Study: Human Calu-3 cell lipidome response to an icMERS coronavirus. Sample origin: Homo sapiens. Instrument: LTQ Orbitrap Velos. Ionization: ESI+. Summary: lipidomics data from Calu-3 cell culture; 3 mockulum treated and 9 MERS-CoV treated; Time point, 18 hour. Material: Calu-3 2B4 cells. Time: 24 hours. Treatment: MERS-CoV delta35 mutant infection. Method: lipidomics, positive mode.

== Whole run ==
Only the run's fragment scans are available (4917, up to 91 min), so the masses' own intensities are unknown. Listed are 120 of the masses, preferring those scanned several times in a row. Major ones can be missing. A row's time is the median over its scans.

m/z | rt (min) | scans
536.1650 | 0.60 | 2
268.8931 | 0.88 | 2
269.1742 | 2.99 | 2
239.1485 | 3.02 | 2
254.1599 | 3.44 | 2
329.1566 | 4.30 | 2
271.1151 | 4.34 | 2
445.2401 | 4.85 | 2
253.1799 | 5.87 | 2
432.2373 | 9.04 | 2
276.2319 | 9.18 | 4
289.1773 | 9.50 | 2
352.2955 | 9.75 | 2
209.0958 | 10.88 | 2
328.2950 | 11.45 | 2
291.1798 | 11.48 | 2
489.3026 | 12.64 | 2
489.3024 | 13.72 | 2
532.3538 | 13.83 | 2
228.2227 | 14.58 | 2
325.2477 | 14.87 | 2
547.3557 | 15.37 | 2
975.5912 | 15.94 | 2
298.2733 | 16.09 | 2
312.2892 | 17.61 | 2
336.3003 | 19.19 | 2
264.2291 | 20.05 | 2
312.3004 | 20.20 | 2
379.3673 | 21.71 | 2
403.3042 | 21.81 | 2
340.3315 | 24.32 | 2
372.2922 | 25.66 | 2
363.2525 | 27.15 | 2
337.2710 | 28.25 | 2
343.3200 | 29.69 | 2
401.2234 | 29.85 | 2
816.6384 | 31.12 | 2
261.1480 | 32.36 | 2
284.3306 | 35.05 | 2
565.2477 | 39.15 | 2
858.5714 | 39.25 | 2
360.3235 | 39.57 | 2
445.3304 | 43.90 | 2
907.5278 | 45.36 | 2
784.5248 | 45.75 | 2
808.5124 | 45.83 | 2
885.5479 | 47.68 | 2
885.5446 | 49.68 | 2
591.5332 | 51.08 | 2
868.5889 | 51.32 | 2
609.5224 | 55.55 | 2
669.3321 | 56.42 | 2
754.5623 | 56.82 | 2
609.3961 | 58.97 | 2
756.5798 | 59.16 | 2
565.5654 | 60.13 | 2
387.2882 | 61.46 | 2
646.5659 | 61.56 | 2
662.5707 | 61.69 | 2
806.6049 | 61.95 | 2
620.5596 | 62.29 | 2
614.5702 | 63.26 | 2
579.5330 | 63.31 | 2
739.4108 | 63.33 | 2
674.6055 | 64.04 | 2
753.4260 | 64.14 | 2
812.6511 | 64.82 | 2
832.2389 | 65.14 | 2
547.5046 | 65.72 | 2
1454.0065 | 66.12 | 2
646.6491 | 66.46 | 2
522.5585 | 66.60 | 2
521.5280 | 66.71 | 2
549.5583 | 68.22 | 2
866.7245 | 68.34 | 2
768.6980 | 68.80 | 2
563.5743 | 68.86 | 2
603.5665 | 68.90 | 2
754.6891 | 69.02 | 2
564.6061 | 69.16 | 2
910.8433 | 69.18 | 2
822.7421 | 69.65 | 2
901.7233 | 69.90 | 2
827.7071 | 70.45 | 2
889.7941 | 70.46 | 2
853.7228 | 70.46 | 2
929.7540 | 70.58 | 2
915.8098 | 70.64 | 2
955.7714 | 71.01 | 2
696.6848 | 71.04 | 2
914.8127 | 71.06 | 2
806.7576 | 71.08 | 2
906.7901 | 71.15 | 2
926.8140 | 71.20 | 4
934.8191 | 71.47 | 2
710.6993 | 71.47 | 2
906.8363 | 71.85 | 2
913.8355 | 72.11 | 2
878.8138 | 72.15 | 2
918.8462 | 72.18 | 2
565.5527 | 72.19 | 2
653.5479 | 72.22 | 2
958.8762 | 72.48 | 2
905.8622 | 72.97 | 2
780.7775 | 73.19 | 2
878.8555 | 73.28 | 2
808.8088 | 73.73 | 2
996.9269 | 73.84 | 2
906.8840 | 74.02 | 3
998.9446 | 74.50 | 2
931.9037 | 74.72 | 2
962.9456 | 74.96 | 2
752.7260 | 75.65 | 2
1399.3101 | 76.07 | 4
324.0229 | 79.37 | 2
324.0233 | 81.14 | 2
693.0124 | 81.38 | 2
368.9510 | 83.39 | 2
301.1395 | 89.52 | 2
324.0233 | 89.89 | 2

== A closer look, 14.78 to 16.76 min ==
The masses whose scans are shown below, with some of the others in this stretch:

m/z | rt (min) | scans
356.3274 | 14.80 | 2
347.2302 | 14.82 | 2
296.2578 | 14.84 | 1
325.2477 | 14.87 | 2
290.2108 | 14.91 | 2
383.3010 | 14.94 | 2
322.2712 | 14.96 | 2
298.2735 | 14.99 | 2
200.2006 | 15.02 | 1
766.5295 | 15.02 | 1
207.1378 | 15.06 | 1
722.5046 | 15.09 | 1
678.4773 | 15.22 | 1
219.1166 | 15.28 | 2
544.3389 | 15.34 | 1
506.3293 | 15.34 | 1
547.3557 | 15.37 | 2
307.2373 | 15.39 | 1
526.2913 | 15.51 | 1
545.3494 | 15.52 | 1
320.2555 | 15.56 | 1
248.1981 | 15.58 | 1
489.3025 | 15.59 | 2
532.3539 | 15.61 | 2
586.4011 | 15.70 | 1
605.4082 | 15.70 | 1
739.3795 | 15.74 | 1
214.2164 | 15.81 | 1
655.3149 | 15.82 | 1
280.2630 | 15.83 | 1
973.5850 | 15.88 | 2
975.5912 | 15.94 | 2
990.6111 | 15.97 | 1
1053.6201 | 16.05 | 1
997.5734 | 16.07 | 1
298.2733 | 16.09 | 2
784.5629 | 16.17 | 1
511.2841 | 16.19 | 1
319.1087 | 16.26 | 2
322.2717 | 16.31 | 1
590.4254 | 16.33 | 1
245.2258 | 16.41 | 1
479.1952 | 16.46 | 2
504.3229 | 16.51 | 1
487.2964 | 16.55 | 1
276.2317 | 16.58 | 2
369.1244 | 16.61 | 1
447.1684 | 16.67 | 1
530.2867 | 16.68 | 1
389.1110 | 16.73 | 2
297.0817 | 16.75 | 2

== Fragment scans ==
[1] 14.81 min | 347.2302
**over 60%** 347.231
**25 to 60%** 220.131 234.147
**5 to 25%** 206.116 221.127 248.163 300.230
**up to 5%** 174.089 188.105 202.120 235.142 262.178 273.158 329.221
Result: Ion formula probably C18H32N2NaO3+. Estimated probability 0.56.
Peak assignments:
  174.089: C9H13NNaO+ (loss of C9H19NO2)
  188.105: C10H15NNaO+ (loss of C8H17NO2)
  202.120: C11H17NNaO+ (loss of C7H15NO2)
  206.116: C10H17NNaO2+ (loss of C8H15NO)
  220.131: C11H19NNaO2+ (loss of C7H13NO)
  221.127: C10H18N2NaO2+ (loss of C8H14O)
  234.147: C12H21NNaO2+ (loss of C6H11NO)
  235.142: C11H20N2NaO2+ (loss of C7H12O)
  248.163: C13H23NNaO2+ (loss of C5H9NO)
  262.178: C14H25NNaO2+ (loss of C4H7NO)
  273.158: C14H22N2NaO2+ (loss of C4H10O)
  329.221: C18H30N2NaO2+ (loss of H2O)
  347.231: precursor

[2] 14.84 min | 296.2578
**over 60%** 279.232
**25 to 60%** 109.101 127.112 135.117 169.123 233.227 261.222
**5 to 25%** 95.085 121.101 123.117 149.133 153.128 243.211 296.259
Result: The ion is C18H34NO2+. Estimated probability 1.00.
Peak assignments:
  95.085: C7H11+
  109.101: C8H13+ (loss of C10H21NO2)
  121.101: C9H13+ (loss of C9H21NO2)
  123.117: C9H15+ (loss of C9H19NO2)
  127.112: C8H15O+ (loss of C10H19NO)
  135.117: C10H15+ (loss of C8H19NO2)
  149.133: C11H17+ (loss of C7H17NO2)
  153.128: C10H17O+ (loss of C8H17NO)
  169.123: C10H17O2+ (loss of C8H17N)
  233.227: C17H29+ (loss of CH5NO2)
  243.211: C18H27+ (loss of 2 H2O + NH3)
  261.222: C18H29O+ (loss of H2O + NH3)
  279.232: C18H31O2+ (loss of NH3)
  296.259: precursor

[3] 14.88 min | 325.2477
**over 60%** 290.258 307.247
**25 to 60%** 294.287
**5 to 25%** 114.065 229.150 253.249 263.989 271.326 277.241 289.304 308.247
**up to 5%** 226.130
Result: Ion formula probably C18H33N2O3+. This scan alone may not settle the call. Some main peaks are unassigned, so the spectrum may be mixed.

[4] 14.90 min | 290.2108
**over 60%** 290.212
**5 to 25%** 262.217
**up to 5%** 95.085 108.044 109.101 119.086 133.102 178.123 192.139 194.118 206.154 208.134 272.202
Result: The ion is C18H28NO2+. Estimated probability 0.96.
Peak assignments:
  95.085: C7H11+ (loss of C11H17NO2)
  108.044: C6H6NO+ (loss of C12H22O)
  109.101: C8H13+ (loss of C10H15NO2)
  119.086: C9H11+ (loss of C9H17NO2)
  133.102: C10H13+ (loss of C8H15NO2)
  178.123: C11H16NO+ (loss of C7H12O)
  192.139: C12H18NO+ (loss of C6H10O)
  194.118: C11H16NO2+ (loss of C7H12)
  206.154: C13H20NO+ (loss of C5H8O)
  208.134: C12H18NO2+ (loss of C6H10)
  262.217: C17H28NO+ (loss of CO)
  272.202: C18H26NO+ (loss of H2O)
  290.212: precursor

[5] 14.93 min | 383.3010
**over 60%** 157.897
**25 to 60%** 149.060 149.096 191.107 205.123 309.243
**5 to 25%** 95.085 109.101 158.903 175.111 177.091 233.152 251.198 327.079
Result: Fragments with one fitting formula: 149.096 C10H13O+, 109.101 C8H13+, 95.085 C7H11+.

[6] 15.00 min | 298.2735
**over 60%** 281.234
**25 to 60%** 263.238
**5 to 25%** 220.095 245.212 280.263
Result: The ion is C18H36NO2+.

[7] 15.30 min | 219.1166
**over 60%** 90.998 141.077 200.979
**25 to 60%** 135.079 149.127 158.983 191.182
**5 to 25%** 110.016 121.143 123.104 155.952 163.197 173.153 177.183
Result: Unassigned.

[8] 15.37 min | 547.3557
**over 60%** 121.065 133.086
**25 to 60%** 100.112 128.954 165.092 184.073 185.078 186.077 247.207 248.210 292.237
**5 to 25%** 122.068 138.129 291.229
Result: Fragments with one fitting formula: 133.086 C6H13O3+, 121.065 C8H9O+, 100.112 C6H14N+. Commonly read as 133.086 (polyethylene glycol unit), though other structures fit.

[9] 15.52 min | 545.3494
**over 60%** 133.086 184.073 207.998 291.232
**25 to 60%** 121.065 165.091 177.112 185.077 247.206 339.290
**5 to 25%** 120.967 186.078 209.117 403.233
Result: Fragments with one fitting formula: 133.086 C6H13O3+, 121.065 C8H9O+. Commonly read as 133.086 (polyethylene glycol unit), though other structures fit.

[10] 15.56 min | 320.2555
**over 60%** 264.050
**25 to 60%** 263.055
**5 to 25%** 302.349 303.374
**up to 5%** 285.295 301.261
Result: The ion is C18H35NNaO2+. Another ion of the same compound would help confirm this. Some main peaks are unassigned, so the spectrum may be mixed.

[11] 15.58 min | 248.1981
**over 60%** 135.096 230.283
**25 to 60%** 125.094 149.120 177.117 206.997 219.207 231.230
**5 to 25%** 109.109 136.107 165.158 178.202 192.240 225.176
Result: Ion formula probably C14H27NNaO+. Another ion of the same compound would help confirm this. Some main peaks are unassigned, so the spectrum may be mixed.

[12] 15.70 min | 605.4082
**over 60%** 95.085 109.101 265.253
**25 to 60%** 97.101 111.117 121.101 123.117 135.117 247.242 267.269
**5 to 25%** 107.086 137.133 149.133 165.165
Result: Fragments with one fitting formula: 165.165 C12H21+, 149.133 C11H17+, 137.133 C10H17+, 135.117 C10H15+, 123.117 C9H15+, 121.101 C9H13+, 111.117 C8H15+, 109.101 C8H13+, 107.086 C8H11+, 97.101 C7H13+, 95.085 C7H11+. Candidate ion formulas, none certain: C32H61O8S+ 0.26.

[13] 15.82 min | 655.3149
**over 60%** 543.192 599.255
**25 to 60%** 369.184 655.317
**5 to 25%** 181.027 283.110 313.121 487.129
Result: Neutral losses: C4H8 to 599.255. Candidate ion formulas, none certain: C40H44N2NaO5+ 0.23.

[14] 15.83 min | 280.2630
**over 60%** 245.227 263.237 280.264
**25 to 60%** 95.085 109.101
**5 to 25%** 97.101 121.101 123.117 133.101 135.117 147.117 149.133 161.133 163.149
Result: Likely formula C18H33NO ([M+H]+, ion C18H34NO+). Estimated probability 0.87.
Peak assignments:
  95.085: C7H11+ (loss of C11H23NO)
  97.101: C7H13+ (loss of C11H21NO)
  109.101: C8H13+ (loss of C10H21NO)
  121.101: C9H13+ (loss of C9H21NO)
  123.117: C9H15+ (loss of C9H19NO)
  133.101: C10H13+
  135.117: C10H15+ (loss of C8H19NO)
  147.117: C11H15+
  149.133: C11H17+ (loss of C7H17NO)
  163.149: C12H19+ (loss of C6H15NO)
  245.227: C18H29+ (loss of H2O + NH3)
  263.237: C18H31O+ (loss of NH3)
  280.264: precursor

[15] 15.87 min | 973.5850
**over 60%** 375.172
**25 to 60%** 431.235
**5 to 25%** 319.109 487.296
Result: Ion formula probably C58H87O8P2+. Estimated probability 0.83.
Peak assignments:
  319.109: C17H20O4P+
  375.172: C21H28O4P+
  487.296: C22H49O7P2+

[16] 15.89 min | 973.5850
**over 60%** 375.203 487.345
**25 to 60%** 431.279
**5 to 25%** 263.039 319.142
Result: Ion formula probably C58H87O8P2+. This scan alone may not settle the call. Estimated probability 0.82.
Peak assignments:
  487.345: C27H53O3P2+

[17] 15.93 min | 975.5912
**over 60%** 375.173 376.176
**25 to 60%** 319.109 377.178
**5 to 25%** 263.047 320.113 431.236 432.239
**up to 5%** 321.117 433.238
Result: Ion formula probably C58H87O8P2+. The selected precursor is its M+2 isotope peak.

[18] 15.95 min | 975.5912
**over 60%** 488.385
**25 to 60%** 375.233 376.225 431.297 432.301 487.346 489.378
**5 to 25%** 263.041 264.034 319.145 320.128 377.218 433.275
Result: Ion formula probably C58H87O8P2+. The selected precursor is its M+2 isotope peak. Estimated probability 0.76.

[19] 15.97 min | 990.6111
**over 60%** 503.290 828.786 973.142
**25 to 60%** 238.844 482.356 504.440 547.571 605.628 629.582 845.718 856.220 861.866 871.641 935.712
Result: Ion formula probably C58H90NO8P2+. Another ion of the same compound would help confirm this.

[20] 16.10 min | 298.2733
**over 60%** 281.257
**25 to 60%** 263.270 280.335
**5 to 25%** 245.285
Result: Ion formula probably C18H36NO2+. Some main peaks are unassigned, so the spectrum may be mixed.

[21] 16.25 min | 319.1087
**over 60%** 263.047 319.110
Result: Neutral losses: C4H8 to 263.047. Candidate ion formulas, none certain: C17H20O4P+ 0.76; C18H20ClO3+ 0.16. The first would be C17H19O4P as [M+H]+.

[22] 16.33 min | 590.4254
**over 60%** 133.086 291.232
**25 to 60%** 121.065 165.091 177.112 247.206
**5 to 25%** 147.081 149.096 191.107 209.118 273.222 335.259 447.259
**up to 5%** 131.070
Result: Tentatively CCCCCCCCCc1ccc(OCCOCCOCCOCCOCCOCCOCCOCCO)cc1 or a related isomer (C31H56O9, [M+NH4]+). Estimated probability 0.52.
Possible structures for C31H56O9 [M+NH4]+ (probability):
  32% CCCCCCCCCc1ccc(OCCOCCOCCOCCOCCOCCOCCOCCO)cc1
  6% CCCCCCC(C)(C)c1ccc(OCCOCCOCCOCCOCCOCCOCCOCCO)cc1
  4% CCC(C)CCC(CC)c1ccc(OCCOCCOCCOCCOCCOCCOCCOCCO)cc1
  4% CCCCC(CCCC)c1ccc(OCCOCCOCCOCCOCCOCCOCCOCCO)cc1
  3% CCCCCC(C)(CC)c1ccc(OCCOCCOCCOCCOCCOCCOCCOCCO)cc1
  51% none of these
Peak assignments:
  121.065: C8H9O+
  131.070: C6H11O3+
  147.081: C10H11O+
  149.096: C10H13O+
  165.091: C10H13O2+
  191.107: C12H15O2+
  209.118: C12H17O3+
  247.206: C17H27O+
  273.222: C19H29O+
  291.232: C19H31O2+
  447.259: C22H39O9+ (loss of C9H21N)

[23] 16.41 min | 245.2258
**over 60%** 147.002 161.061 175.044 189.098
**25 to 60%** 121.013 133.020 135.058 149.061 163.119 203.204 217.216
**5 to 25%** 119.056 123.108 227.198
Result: The ion is C18H29+. This scan alone may not settle the call. Some main peaks are unassigned, so the spectrum may be mixed.

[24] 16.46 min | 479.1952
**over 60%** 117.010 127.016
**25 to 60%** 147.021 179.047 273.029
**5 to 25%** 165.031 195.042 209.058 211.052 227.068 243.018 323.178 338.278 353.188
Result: Likely formula C21H36O8P2 ([M+H]+, ion C21H37O8P2+). Estimated probability 0.80.
Possible structures for C21H36O8P2 [M+H]+ (probability):
  13% COP(=O)(OC)OCC1(CO)COP(Oc2ccc(C(C)(C)C)cc2C(C)(C)C)OC1 (in silico)
  87% none of these
Peak assignments:
  127.016: C2H8O4P+
  147.021: C5H8O3P+
  165.031: C5H10O4P+
  179.047: C6H12O4P+
  195.042: C6H12O5P+
  209.058: C7H14O5P+
  211.052: C10H12O3P+
  243.018: C6H13O6P2+
  273.029: C7H15O7P2+
  323.178: C18H28O3P+ (loss of C3H9O5P)
  353.188: C19H30O4P+ (loss of C2H7O4P)

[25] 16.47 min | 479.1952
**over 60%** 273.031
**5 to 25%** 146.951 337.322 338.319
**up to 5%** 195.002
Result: Ion formula probably C21H37O8P2+. This scan alone may not settle the call.

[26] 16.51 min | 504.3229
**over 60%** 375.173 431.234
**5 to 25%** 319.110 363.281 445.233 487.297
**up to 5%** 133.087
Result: Ion formula probably C29H47NO4P+. Estimated probability 0.59.
Possible structures for C29H43O4P [M+NH4]+ (probability):
  47% CC(C)(C)c1cc2c(c(C(C)(C)C)c1)OP(=O)(O)Oc1c(cc(C(C)(C)C)cc1C(C)(C)C)C2
  53% none of these
Peak assignments:
  319.110: C17H20O4P+ (loss of C12H27N)
  375.173: C21H28O4P+ (loss of C8H19N)
  431.234: C25H36O4P+ (loss of C4H11N)
  487.297: C29H44O4P+ (loss of NH3)

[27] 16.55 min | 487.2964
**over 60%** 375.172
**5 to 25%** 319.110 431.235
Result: [M+H]+ of C29H43O4P; best candidate, uncertain: CC(C)(C)c1cc2c(c(C(C)(C)C)c1)OP(=O)(O)Oc1c(cc(C(C)(C)C)cc1C(C)(C)C)C2. Estimated probability 0.53. Likely class: Organic phosphoric acids and derivatives.
Possible structures for C29H43O4P [M+H]+ (probability):
  53% CC(C)(C)c1cc2c(c(C(C)(C)C)c1)OP(=O)(O)Oc1c(cc(C(C)(C)C)cc1C(C)(C)C)C2
  4% CC(C)(C)c1ccc2c(C(C)(C)C)c1Cc1c(C(C)(C)C)ccc(c1C(C)(C)C)OP(=O)(O)O2
  4% COP1(=O)Oc2c(cc(C(C)(C)C)cc2C(C)(C)C)-c2cc(C(C)(C)C)cc(C(C)(C)C)c2O1
  4% CC(C)(C)c1cc2c(c(C(C)(C)C)c1)Cc1c(cc(C(C)(C)C)cc1C(C)(C)C)OP(=O)(O)O2
  35% none of these
Peak assignments:
  319.110: C17H20O4P+ (loss of C12H24)
  375.172: C21H28O4P+ (loss of C8H16)
  431.235: C25H36O4P+ (loss of C4H8)

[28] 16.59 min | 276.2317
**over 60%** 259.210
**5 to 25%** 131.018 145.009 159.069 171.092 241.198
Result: Ion formula probably C18H30NO+. Some main peaks are unassigned, so the spectrum may be mixed.

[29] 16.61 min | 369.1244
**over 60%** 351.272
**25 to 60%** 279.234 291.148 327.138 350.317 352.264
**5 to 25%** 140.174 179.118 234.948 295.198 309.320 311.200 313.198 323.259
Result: Ion formula probably C21H22O4P+. This scan alone may not settle the call. Some main peaks are unassigned, so the spectrum may be mixed.

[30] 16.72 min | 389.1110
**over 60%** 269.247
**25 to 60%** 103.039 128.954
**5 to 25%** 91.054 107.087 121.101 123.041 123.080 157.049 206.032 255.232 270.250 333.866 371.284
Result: Fragments with one fitting formula: 121.101 C9H13+, 103.039 C4H7O3+, 91.054 C7H7+. Commonly read as 91.054 (benzyl or tropylium), though other structures fit.

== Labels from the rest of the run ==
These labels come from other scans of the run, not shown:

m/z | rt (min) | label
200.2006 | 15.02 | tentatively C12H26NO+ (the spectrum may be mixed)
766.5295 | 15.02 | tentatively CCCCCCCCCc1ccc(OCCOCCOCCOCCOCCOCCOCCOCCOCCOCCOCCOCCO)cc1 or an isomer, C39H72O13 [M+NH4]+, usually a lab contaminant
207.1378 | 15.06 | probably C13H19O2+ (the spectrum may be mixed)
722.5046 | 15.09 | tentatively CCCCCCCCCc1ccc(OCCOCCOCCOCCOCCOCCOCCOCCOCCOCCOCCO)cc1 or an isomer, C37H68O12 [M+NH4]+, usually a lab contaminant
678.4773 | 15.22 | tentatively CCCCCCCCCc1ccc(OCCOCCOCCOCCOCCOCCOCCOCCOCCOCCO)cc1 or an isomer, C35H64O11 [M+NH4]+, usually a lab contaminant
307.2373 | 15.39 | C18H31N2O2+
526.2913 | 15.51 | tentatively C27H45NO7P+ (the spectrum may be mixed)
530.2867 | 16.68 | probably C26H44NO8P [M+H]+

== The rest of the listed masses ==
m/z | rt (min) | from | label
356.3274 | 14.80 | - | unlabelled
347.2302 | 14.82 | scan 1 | tentatively C18H32N2NaO3+
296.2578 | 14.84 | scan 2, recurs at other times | C18H34NO2+ (perhaps background, or a peak's tail)
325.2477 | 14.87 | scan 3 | tentatively C18H33N2O3+ (the spectrum may be mixed)
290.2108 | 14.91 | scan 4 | C18H28NO2+
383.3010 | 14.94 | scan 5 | unlabelled
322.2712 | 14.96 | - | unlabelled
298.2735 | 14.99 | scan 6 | probably C18H36NO2+
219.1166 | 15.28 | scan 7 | unlabelled
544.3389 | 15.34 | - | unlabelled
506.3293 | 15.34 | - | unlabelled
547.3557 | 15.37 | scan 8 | unlabelled
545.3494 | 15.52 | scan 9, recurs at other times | unlabelled (perhaps background, or a peak's tail)
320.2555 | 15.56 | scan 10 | probably C18H35NNaO2+ (the spectrum may be mixed)
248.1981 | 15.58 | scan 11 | tentatively C14H27NNaO+ (the spectrum may be mixed)
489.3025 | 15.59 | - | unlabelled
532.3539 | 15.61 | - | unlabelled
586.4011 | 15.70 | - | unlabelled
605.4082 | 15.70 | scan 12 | unlabelled
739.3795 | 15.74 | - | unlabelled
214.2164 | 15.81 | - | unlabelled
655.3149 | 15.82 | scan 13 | unlabelled
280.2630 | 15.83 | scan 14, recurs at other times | probably C18H33NO [M+H]+ (perhaps background, or a peak's tail)
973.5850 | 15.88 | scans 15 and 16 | tentatively C58H87O8P2+
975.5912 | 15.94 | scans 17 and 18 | perhaps an isotope peak of C58H87O8P2+
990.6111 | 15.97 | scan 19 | tentatively C58H90NO8P2+
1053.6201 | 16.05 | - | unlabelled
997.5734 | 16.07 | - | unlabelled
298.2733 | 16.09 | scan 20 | tentatively C18H36NO2+ (the spectrum may be mixed)
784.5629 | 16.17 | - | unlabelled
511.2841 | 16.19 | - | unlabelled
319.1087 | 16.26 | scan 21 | unlabelled
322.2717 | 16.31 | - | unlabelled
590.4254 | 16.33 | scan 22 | tentatively CCCCCCCCCc1ccc(OCCOCCOCCOCCOCCOCCOCCOCCO)cc1 or an isomer, C31H56O9 [M+NH4]+, usually a lab contaminant
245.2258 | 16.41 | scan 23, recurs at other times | probably C18H29+ (the spectrum may be mixed) (perhaps background, or a peak's tail)
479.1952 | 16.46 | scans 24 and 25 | probably C21H36O8P2 [M+H]+
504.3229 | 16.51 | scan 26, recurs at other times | tentatively C29H47NO4P+ (perhaps background, or a peak's tail)
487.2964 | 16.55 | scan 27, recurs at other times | tentatively CC(C)(C)c1cc2c(c(C(C)(C)C)c1)OP(=O)(O)Oc1c(cc(C(C)(C)C)cc1C(C)(C)C)C2, C29H43O4P [M+H]+, usually a lab contaminant (perhaps background, or a peak's tail)
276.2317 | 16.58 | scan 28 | tentatively C18H30NO+ (the spectrum may be mixed)
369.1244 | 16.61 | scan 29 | tentatively C21H22O4P+ (the spectrum may be mixed)
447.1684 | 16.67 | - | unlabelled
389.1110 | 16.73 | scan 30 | unlabelled
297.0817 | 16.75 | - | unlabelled